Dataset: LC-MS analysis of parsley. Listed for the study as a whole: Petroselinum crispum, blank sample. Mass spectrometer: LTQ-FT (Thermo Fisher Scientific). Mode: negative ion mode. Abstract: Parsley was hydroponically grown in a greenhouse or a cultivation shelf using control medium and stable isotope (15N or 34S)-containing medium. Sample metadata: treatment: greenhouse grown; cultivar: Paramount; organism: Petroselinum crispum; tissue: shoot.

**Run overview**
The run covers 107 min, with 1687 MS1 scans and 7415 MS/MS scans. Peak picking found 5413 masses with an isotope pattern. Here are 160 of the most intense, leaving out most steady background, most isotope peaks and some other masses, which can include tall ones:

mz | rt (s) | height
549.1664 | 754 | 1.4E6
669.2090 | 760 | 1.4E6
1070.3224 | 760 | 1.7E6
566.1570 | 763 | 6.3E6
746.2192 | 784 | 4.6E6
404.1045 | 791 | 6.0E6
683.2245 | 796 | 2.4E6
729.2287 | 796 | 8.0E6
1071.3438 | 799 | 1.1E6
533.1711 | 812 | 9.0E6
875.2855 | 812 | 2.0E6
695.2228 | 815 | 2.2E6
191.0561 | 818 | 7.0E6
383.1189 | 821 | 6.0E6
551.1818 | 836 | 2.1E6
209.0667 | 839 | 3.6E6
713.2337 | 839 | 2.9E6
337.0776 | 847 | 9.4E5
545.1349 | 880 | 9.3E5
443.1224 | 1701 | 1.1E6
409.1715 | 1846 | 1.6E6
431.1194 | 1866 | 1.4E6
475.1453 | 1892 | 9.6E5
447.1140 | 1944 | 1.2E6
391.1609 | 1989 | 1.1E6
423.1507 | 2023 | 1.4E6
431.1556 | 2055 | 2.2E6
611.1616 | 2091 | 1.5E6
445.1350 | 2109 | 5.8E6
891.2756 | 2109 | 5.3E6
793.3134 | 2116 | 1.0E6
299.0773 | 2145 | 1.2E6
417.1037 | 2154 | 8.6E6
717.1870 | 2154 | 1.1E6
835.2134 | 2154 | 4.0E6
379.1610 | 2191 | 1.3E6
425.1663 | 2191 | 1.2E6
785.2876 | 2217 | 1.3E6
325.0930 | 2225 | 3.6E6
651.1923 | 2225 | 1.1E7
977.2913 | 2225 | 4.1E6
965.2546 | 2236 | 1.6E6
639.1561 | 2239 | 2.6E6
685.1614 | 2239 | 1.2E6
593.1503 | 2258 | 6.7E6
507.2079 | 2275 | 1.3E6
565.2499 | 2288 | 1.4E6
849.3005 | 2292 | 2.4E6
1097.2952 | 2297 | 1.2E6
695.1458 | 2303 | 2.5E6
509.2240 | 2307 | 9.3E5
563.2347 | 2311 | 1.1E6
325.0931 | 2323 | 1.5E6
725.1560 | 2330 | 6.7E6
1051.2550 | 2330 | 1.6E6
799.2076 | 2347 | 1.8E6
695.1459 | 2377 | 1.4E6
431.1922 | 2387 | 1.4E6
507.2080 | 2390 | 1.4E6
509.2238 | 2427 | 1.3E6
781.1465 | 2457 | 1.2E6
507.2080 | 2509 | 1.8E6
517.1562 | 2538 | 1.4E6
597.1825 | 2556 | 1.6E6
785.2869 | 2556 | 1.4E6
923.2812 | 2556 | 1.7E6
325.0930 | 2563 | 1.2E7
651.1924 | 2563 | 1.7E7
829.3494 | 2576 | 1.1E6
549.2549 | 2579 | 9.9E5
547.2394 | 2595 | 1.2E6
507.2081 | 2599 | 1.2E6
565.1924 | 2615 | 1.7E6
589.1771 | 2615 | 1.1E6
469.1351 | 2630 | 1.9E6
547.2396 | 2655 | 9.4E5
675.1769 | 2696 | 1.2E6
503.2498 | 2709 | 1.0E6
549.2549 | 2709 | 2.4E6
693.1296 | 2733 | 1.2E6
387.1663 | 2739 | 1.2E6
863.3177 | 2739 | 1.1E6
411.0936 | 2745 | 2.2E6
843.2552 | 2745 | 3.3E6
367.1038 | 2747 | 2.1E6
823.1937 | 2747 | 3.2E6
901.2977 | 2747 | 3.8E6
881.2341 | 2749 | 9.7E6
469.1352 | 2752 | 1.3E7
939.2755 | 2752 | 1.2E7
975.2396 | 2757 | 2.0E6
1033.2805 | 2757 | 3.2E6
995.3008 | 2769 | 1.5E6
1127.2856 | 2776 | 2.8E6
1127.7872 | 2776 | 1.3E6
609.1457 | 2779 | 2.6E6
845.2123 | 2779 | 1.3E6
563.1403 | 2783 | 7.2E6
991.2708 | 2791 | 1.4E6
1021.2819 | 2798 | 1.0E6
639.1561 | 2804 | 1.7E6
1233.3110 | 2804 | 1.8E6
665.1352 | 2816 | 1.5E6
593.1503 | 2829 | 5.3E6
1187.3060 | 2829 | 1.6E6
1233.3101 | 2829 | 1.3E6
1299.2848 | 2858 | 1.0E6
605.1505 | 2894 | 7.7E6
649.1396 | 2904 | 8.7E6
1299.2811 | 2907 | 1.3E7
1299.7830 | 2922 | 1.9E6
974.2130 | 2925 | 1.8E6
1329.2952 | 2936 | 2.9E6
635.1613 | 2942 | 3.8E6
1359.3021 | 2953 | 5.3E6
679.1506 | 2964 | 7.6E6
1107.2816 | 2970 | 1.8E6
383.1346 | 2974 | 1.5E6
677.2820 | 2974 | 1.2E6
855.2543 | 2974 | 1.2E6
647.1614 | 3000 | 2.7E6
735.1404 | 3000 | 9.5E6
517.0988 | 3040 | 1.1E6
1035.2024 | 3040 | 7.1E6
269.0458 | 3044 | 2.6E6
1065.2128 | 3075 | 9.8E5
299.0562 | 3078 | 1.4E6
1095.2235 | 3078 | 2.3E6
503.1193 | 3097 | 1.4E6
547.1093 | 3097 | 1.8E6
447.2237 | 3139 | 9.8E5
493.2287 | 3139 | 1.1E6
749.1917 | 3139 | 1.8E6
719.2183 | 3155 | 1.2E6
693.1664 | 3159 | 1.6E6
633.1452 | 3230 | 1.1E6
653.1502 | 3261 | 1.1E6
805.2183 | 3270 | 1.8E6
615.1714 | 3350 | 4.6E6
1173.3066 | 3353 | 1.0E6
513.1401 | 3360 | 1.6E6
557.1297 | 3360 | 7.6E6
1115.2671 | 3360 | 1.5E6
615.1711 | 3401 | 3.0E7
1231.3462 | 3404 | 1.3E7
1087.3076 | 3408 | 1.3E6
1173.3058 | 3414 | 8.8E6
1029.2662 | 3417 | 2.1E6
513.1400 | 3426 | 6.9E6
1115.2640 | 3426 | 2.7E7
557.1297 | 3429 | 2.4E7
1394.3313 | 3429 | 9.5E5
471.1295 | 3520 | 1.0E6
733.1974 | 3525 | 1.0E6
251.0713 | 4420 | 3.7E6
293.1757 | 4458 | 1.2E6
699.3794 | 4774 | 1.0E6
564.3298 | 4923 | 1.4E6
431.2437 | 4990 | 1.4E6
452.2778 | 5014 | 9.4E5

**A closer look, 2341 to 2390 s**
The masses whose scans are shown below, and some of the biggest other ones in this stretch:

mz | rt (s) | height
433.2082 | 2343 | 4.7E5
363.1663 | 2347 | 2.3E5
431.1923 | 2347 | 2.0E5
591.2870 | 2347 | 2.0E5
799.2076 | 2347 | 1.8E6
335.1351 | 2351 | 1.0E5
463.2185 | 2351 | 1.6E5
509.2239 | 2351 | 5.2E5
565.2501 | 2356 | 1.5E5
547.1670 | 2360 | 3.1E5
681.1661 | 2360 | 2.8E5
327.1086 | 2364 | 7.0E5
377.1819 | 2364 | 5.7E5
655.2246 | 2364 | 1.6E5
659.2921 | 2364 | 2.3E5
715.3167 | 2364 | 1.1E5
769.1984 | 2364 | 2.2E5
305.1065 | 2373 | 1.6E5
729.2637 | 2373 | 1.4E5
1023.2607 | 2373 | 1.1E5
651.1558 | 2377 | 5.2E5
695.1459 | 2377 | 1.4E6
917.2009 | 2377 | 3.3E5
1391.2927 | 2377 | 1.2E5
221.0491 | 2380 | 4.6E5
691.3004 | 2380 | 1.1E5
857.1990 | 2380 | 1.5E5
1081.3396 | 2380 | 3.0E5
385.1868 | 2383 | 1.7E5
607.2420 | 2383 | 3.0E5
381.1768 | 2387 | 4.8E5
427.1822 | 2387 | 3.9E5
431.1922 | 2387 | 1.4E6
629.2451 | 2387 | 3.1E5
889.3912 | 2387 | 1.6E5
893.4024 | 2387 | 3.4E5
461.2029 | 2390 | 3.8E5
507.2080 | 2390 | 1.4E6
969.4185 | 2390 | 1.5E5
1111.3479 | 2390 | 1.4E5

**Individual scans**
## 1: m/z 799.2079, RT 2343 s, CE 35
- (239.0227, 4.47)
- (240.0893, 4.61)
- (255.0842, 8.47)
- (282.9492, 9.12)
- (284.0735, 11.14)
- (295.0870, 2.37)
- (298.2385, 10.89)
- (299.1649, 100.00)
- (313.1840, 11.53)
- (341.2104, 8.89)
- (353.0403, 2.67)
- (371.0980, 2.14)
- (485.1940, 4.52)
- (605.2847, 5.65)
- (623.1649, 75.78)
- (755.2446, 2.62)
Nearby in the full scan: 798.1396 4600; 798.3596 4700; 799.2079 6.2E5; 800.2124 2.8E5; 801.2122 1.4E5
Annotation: Ion formula probably C38H39O19-. A better scan would help confirm this.

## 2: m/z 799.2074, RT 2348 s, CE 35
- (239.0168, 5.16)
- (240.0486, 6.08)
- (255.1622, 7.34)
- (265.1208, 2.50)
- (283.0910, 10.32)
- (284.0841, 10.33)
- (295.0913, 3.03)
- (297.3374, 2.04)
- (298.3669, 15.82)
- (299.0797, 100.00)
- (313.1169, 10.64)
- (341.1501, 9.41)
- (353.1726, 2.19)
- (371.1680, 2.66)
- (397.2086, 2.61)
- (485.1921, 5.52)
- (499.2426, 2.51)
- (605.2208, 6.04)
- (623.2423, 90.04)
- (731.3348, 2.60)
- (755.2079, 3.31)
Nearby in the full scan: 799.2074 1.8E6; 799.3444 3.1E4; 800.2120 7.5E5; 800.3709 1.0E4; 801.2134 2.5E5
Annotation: Ion formula probably C38H39O19-. A better scan would help confirm this.

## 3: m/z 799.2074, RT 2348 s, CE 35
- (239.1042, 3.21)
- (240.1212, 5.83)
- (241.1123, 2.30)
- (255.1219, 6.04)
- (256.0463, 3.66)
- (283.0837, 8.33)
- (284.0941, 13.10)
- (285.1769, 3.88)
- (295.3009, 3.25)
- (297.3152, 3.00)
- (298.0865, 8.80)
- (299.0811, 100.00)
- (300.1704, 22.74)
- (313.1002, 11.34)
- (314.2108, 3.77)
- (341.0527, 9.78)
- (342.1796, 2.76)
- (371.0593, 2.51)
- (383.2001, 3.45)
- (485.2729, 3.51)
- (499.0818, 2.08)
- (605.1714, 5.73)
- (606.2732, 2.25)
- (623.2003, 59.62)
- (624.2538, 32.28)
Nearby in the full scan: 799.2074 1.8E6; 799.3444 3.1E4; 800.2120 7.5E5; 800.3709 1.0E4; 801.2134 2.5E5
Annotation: Ion formula probably C38H39O19-. A better scan would help confirm this. Some main peaks are unassigned, so the spectrum may be mixed.

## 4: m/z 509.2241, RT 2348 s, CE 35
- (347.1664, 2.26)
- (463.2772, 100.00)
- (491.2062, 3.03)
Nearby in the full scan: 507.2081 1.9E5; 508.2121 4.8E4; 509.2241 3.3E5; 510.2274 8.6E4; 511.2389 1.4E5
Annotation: Ion formula probably C22H37O13-. A better scan would help confirm this. Some main peaks are unassigned, so the spectrum may be mixed.

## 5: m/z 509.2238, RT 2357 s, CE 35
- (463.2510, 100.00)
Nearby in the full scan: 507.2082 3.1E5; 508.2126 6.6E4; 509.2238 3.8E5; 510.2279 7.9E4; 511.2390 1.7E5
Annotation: Ion formula probably C22H37O13-. A better scan would help confirm this. Some main peaks are unassigned, so the spectrum may be mixed.

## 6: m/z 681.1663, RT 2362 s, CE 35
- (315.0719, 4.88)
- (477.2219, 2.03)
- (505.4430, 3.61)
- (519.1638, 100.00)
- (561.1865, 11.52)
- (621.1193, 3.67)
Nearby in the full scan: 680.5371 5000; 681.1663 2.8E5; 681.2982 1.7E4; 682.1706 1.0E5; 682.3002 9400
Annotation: Ion formula probably C30H33O18-. A better scan would help confirm this.

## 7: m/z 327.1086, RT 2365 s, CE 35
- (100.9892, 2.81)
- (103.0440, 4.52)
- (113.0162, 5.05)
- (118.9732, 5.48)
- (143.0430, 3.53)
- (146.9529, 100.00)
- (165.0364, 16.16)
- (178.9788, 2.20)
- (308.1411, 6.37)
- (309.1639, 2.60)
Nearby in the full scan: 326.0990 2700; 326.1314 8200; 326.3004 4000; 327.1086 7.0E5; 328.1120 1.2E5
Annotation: Ion formula probably C15H19O8-. A better scan would help confirm this. Some main peaks are unassigned, so the spectrum may be mixed.

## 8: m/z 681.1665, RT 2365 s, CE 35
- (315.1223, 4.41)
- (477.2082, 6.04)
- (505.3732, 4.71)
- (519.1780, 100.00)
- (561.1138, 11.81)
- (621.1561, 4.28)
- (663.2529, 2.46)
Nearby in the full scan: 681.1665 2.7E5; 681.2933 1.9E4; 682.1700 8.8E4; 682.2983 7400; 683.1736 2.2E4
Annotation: Ion formula probably C30H33O18-. A better scan would help confirm this. Some main peaks are unassigned, so the spectrum may be mixed.

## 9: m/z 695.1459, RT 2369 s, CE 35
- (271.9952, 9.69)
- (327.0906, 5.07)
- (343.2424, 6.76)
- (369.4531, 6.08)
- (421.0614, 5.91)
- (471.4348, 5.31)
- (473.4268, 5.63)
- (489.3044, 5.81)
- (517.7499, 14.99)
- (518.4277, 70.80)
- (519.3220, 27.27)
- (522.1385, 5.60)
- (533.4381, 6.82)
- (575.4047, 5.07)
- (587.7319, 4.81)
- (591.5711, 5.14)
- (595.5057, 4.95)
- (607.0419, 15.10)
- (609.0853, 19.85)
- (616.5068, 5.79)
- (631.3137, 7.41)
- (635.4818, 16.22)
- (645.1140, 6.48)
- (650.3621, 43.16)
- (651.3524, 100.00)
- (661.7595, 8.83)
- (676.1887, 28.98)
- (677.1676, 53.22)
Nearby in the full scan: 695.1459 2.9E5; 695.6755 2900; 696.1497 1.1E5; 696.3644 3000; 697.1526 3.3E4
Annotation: Ion formula probably C30H31O19-. Some main peaks are unassigned, so the spectrum may be mixed.

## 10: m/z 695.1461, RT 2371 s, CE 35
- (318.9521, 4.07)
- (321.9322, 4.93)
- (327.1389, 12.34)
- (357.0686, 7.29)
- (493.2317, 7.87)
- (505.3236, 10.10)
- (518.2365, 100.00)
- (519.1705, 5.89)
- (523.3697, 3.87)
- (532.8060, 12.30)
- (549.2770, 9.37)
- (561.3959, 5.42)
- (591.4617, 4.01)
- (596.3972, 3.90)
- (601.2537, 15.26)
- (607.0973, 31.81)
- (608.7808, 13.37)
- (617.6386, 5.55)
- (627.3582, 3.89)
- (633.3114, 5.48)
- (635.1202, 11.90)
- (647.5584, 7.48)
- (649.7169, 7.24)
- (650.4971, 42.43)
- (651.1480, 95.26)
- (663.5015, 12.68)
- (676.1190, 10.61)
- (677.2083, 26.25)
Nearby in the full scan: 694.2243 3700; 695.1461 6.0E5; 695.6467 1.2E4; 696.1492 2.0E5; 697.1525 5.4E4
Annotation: Ion formula probably C30H31O19-. Some main peaks are unassigned, so the spectrum may be mixed.

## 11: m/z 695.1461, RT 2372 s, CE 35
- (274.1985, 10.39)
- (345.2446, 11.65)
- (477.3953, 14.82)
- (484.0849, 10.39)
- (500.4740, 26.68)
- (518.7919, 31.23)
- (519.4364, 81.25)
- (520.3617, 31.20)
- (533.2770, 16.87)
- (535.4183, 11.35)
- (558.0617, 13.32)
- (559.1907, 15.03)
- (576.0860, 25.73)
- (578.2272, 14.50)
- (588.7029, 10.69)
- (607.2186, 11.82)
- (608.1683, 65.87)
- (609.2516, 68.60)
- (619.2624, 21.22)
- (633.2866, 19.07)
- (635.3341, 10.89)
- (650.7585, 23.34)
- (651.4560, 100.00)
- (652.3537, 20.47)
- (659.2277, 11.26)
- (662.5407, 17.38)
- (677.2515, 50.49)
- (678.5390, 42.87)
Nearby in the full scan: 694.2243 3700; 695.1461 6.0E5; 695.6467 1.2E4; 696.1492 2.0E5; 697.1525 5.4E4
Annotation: Ion formula probably C30H31O19-. A better scan would help confirm this. Some main peaks are unassigned, so the spectrum may be mixed.

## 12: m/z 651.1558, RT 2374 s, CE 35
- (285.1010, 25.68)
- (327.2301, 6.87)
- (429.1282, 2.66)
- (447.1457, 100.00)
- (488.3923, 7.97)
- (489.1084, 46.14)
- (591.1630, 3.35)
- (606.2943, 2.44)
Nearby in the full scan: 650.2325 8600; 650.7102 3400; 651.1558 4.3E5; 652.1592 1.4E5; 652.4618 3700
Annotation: Ion formula probably C29H31O17-.
Assigned peaks: 447.1457 C26H23O7-
Chance of each structure for C29H32O17 [M-H]-: 2''-Acetylpaeonoside, CC(=O)OC1C(Oc2c(-c3ccc(O)cc3)oc3cc(OC4OC(CO)C(O)C(O)C4O)cc(O)c3c2=O)OC(CO)C(O)C1O 19%; none of these 81%

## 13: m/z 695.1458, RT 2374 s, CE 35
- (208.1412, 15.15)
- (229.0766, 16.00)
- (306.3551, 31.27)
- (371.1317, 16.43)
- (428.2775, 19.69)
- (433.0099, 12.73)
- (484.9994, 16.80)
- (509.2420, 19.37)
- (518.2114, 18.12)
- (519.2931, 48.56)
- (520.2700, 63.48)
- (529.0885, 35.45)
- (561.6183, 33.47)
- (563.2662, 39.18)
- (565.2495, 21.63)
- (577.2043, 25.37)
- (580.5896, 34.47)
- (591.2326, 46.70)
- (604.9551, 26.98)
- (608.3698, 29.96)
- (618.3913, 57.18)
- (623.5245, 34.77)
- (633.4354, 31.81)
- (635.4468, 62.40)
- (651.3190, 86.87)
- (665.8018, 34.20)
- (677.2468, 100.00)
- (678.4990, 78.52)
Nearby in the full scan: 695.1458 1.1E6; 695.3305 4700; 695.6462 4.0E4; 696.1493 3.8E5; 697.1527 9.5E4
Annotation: Ion formula probably C30H31O19-. A better scan would help confirm this. Some main peaks are unassigned, so the spectrum may be mixed.

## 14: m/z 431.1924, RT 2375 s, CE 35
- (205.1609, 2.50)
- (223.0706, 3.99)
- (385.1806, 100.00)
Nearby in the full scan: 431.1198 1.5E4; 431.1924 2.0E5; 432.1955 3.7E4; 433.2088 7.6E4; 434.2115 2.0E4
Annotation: Ion formula probably C20H31O10-. A better scan would help confirm this.

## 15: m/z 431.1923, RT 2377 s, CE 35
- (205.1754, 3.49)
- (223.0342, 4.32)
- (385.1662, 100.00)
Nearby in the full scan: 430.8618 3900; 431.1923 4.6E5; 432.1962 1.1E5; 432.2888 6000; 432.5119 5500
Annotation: Ion formula probably C20H31O10-. A better scan would help confirm this. Some main peaks are unassigned, so the spectrum may be mixed.

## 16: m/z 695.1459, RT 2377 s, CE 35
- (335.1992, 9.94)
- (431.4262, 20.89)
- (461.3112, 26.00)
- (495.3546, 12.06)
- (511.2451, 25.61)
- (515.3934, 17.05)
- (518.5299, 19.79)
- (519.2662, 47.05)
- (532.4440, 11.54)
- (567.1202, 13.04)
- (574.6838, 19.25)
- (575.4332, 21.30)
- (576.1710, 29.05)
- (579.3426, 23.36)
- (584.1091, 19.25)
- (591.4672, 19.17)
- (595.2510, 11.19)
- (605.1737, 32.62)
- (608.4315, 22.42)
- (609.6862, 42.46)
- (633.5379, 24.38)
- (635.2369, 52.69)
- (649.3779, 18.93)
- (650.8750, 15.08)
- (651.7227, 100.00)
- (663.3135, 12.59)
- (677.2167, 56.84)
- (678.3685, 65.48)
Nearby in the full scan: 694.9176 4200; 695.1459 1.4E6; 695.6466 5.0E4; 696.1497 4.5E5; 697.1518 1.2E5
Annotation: Ion formula probably C30H31O19-. Some main peaks are unassigned, so the spectrum may be mixed.

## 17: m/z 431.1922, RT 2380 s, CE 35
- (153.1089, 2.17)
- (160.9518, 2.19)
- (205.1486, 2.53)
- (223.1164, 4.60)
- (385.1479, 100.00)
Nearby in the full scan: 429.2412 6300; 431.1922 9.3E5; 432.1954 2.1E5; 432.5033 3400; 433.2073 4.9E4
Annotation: Ion formula probably C20H31O10-. A better scan would help confirm this.

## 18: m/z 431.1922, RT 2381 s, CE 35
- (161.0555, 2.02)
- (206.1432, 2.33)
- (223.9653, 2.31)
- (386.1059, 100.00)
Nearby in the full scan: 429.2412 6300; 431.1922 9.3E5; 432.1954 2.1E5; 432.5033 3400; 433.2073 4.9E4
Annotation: Ion formula probably C20H31O10-. A better scan would help confirm this. Some main peaks are unassigned, so the spectrum may be mixed.

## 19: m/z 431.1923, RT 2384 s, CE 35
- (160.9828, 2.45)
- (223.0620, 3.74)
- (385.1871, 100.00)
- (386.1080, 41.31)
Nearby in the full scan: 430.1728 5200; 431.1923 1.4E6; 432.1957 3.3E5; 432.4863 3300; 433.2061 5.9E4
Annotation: Ion formula probably C20H31O10-. A better scan would help confirm this.
Assigned peaks: 385.1871 C19H29O8- (CH2O2 lost)

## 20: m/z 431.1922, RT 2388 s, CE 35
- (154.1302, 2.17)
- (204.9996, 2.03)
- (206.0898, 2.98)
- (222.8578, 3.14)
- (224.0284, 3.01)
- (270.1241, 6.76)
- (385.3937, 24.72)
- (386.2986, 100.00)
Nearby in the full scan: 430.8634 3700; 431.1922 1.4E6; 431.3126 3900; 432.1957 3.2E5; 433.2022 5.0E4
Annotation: Ion formula probably C20H31O10-. A better scan would help confirm this. Some main peaks are unassigned, so the spectrum may be mixed.

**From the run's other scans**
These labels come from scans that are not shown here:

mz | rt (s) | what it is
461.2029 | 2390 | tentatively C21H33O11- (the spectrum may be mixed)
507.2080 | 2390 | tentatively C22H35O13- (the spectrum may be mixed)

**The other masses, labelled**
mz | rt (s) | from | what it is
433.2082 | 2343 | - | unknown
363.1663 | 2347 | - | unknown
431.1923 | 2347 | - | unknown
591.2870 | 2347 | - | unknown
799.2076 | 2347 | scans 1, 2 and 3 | tentatively C38H39O19-
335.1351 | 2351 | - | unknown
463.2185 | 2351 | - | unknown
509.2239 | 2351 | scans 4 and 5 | tentatively C22H37O13- (the spectrum may be mixed)
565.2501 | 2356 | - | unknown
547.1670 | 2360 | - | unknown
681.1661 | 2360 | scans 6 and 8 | tentatively C30H33O18-
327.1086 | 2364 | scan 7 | tentatively C15H19O8- (the spectrum may be mixed)
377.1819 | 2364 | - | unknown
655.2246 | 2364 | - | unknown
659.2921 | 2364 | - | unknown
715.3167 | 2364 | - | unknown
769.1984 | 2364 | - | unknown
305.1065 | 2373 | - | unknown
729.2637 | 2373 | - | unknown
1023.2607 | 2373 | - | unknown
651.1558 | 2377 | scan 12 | tentatively C29H31O17-
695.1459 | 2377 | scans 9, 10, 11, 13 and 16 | tentatively C30H31O19- (the spectrum may be mixed)
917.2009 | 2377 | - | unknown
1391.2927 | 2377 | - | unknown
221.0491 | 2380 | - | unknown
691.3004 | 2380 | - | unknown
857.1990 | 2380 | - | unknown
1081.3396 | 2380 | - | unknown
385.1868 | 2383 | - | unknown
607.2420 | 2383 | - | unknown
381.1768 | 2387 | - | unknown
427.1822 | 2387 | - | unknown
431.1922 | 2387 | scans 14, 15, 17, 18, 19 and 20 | tentatively C20H31O10-
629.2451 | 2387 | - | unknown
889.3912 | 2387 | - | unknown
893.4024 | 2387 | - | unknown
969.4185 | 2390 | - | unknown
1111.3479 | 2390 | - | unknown